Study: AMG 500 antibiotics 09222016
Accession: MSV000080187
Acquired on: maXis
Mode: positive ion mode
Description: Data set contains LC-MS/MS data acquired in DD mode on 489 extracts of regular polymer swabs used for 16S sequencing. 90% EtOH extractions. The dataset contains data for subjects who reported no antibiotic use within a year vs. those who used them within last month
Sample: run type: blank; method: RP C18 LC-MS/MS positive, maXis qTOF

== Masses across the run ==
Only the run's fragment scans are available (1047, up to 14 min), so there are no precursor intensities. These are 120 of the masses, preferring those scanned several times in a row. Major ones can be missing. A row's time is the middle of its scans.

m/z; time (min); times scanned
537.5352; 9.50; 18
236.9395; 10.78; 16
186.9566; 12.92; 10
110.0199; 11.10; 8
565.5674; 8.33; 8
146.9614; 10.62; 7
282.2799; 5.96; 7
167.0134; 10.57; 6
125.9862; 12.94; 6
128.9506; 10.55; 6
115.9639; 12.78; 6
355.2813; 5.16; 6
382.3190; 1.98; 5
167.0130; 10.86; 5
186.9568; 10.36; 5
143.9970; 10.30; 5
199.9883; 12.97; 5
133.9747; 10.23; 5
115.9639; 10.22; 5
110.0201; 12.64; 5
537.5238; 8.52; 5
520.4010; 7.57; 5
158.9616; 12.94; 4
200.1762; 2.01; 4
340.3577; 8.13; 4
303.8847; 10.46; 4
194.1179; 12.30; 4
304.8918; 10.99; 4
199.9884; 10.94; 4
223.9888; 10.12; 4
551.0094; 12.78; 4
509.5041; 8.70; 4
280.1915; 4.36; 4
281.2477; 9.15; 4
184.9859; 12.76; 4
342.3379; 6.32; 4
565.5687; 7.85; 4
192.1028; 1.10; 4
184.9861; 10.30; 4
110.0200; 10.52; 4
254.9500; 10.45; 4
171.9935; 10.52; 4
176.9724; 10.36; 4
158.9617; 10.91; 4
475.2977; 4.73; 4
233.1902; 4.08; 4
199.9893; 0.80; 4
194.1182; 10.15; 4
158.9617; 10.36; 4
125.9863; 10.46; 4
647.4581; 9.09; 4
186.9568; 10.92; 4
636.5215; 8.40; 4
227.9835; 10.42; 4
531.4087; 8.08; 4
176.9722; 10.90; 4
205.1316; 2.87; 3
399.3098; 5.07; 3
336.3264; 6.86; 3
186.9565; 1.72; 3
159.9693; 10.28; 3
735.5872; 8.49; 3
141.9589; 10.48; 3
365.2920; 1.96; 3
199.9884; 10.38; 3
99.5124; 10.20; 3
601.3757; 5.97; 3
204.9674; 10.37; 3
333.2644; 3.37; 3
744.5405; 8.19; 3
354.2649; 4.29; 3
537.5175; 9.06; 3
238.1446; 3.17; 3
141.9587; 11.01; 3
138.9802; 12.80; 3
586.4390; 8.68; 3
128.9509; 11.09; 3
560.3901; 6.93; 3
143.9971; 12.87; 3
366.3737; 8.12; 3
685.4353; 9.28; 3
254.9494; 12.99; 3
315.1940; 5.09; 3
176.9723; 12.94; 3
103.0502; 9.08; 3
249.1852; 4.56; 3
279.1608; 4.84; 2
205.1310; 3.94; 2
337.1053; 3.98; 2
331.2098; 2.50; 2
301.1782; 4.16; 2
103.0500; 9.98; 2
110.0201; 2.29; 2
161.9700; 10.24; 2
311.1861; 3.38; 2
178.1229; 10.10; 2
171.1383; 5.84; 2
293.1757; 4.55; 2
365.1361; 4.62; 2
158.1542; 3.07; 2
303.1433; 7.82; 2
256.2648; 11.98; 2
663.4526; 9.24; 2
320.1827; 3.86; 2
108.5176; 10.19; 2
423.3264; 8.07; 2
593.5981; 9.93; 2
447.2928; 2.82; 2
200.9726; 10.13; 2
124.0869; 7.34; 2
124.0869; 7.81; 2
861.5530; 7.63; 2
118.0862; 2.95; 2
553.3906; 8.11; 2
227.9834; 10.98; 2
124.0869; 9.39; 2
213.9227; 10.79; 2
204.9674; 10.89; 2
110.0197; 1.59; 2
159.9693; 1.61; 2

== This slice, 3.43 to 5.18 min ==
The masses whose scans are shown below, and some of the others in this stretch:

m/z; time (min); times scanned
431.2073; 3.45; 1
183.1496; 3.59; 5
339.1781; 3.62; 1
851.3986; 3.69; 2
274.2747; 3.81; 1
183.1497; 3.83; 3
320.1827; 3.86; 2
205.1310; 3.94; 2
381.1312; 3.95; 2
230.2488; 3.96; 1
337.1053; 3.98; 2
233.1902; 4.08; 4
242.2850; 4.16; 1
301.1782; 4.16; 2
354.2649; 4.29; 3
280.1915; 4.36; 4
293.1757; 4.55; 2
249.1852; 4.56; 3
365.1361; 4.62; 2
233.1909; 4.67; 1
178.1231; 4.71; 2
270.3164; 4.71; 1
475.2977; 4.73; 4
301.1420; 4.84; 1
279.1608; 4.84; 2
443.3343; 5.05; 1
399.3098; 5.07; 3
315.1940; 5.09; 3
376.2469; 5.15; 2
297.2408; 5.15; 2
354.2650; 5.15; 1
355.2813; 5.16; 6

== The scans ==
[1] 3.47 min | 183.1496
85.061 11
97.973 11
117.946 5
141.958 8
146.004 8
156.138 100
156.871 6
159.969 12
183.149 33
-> Likely formula C10H18N2O ([M+H]+, ion C10H19N2O+).
Peak assignments: 156.138 = C9H18NO+ (HCN lost) | 183.149 = C10H19N2O+ precursor

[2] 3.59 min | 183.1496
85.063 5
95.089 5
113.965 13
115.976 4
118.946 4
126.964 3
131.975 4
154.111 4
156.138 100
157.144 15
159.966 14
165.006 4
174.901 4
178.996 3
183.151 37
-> Likely formula C10H18N2O ([M+H]+, ion C10H19N2O+). A better scan would help confirm this.
Peak assignments: 156.138 = C9H18NO+ (HCN lost)

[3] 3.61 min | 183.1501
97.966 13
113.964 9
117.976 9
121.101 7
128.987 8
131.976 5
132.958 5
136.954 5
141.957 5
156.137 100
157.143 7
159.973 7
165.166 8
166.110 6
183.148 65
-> Likely formula C10H18N2O ([M+H]+, ion C10H19N2O+). A better scan would help confirm this.
Peak assignments: 121.101 = C9H13+ (CH6N2O lost) | 156.137 = C9H18NO+ (HCN lost) | 183.148 = C10H19N2O+ precursor

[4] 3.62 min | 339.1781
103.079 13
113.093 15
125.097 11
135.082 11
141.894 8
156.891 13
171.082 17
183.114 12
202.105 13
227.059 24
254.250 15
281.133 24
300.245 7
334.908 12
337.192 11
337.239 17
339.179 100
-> Ion formula probably C16H28NaO6+.

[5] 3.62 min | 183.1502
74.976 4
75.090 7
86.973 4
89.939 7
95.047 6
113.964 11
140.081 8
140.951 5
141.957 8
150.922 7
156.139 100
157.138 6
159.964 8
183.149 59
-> Likely formula C10H18N2O ([M+H]+, ion C10H19N2O+). A better scan would help confirm this.
Peak assignments: 156.139 = C9H18NO+ (HCN lost) | 183.149 = C10H19N2O+ precursor

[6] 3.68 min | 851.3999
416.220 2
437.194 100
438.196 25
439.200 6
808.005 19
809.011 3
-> Ion formula probably C48H60NaO12+.

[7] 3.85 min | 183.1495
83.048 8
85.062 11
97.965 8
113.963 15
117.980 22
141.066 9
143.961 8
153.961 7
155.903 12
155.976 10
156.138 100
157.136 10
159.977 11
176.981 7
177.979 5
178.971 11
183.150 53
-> Ion formula probably C10H19N2O+.
Peak assignments: 83.048 = C5H7O+ | 156.138 = C9H18NO+ (HCN lost) | 183.150 = C10H19N2O+ precursor

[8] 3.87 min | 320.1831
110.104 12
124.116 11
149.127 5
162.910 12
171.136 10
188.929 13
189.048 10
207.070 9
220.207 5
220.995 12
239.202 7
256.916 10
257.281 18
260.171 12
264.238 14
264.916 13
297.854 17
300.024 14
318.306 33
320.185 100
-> Ion formula probably C16H27NNaO4+. A better scan would help confirm this. Some main peaks are unassigned, so the spectrum may be mixed.

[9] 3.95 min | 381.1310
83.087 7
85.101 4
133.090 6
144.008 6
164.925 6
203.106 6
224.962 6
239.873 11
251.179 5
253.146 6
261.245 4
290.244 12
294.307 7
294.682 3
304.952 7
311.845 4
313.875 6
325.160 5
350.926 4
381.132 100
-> Ion formula probably C20H22NaO6+.

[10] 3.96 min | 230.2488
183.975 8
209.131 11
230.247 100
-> Ion formula probably C14H32NO+. A better scan would help confirm this.

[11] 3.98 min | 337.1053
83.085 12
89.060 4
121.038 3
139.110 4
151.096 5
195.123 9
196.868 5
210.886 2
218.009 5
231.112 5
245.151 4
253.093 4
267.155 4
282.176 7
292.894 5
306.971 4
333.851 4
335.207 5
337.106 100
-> Composition C18H18NaO5+; not identified further. This ion alone may not settle the call.

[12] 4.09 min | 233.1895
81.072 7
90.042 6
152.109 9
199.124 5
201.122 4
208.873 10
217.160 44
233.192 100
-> Ranked ion formulas (unconfirmed): C16H25O+, score 0.21.

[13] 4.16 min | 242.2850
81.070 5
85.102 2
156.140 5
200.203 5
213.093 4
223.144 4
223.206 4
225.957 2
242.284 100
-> Ion formula probably C16H36N+.

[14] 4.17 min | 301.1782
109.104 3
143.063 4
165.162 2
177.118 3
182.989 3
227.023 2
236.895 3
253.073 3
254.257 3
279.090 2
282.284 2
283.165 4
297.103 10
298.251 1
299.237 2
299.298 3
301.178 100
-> Ion formula probably C17H26NaO3+. This ion alone may not settle the call.

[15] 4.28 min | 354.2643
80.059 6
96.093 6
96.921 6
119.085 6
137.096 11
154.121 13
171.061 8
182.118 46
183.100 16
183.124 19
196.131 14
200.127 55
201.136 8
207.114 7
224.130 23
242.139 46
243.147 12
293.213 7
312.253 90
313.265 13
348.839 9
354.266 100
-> Composition C20H36NO4+; not identified further.
Peak assignments: 119.085 = C9H11+ | 137.096 = C9H13O+ | 182.118 = C10H16NO2+ | 200.127 = C10H18NO3+ | 242.139 = C12H20NO4+ | 312.253 = C18H34NO3+ (C2H2O lost) | 354.266 = C20H36NO4+ precursor

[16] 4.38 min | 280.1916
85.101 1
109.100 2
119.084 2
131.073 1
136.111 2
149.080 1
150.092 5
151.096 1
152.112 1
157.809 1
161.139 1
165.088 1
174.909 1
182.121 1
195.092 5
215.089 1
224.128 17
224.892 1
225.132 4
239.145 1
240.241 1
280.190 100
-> Composition C16H26NO3+; not identified further. A better scan would help confirm this.
Peak assignments: 85.101 = C6H13+ | 136.111 = C9H14N+ | 150.092 = C9H12NO+ | 224.128 = C12H18NO3+ (C4H8 lost) | 280.190 = C16H26NO3+ precursor

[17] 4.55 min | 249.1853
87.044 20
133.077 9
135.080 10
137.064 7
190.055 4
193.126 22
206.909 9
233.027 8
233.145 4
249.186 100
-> Ion formula probably C16H25O2+.

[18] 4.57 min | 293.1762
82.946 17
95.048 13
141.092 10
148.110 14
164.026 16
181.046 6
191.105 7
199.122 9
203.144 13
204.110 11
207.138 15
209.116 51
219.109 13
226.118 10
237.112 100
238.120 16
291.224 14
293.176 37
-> Ion formula probably C17H25O4+. A better scan would help confirm this.
Peak assignments: 141.092 = C8H13O2+ | 203.144 = C14H19O+ (C3H6O3 lost) | 207.138 = C13H19O2+ (C4H6O2 lost) | 209.116 = C12H17O3+ (C5H8O lost) | 237.112 = C13H17O4+ (C4H8 lost) | 238.120 = C13H18O4+• | 293.176 = C17H25O4+ precursor

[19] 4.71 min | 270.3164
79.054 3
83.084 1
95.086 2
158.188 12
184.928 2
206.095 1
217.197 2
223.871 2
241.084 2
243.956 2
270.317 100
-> Ion formula probably C18H40N+.

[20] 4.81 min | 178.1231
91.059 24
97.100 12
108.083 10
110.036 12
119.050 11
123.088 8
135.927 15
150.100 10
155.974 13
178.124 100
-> Composition C11H16NO+; not identified further.

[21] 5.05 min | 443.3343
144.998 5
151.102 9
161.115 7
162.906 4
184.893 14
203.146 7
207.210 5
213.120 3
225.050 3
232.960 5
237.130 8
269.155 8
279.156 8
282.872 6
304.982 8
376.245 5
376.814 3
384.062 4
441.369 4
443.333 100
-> Ion formula probably C23H48NaO6+. This ion alone may not settle the call.

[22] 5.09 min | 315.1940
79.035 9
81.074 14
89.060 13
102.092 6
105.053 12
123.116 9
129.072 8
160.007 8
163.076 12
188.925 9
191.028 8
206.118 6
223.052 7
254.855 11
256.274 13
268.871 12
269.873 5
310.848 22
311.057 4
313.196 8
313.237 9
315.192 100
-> Unknown.

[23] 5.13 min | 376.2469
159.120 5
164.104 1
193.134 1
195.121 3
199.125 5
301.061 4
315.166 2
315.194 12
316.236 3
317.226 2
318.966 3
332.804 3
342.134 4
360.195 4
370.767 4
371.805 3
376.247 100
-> Ion formula probably C20H35NNaO4+. This ion alone may not settle the call.

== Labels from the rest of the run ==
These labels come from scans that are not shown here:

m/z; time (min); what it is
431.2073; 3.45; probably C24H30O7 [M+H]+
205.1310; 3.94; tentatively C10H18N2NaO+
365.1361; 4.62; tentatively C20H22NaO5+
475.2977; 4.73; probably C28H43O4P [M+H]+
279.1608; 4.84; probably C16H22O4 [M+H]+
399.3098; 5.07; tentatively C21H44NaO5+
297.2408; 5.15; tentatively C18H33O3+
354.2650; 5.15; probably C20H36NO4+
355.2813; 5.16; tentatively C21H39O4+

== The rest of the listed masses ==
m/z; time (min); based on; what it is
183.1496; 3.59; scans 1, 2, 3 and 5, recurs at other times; probably C10H18N2O [M+H]+ (perhaps background, or a peak's tail)
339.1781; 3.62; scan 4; tentatively C16H28NaO6+
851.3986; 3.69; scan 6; tentatively C48H60NaO12+
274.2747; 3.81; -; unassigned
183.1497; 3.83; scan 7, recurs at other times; tentatively C10H19N2O+ (perhaps background, or a peak's tail)
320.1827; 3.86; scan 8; tentatively C16H27NNaO4+ (the spectrum may be mixed)
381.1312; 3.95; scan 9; tentatively C20H22NaO6+
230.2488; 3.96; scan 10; tentatively C14H32NO+
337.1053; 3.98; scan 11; probably C18H18NaO5+
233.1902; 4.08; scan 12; unassigned
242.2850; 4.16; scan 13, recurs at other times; tentatively C16H36N+ (perhaps background, or a peak's tail)
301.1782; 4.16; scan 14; tentatively C17H26NaO3+
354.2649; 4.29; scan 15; C20H36NO4+
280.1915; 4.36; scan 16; probably C16H26NO3+
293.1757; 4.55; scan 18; tentatively C17H25O4+
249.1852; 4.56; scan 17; tentatively C16H25O2+
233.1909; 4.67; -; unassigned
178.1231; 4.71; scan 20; probably C11H16NO+
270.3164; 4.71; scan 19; tentatively C18H40N+
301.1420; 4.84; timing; probably [M+Na]+ of the molecule that gives 279.1608 (C16H22O4)
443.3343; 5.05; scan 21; tentatively C23H48NaO6+
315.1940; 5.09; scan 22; unassigned
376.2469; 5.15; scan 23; tentatively C20H35NNaO4+

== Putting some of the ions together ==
- At 4.84 min, 2 masses probably come from one molecule, C16H22O4: 279.1608 [M+H]+ and 301.1420 [M+Na]+.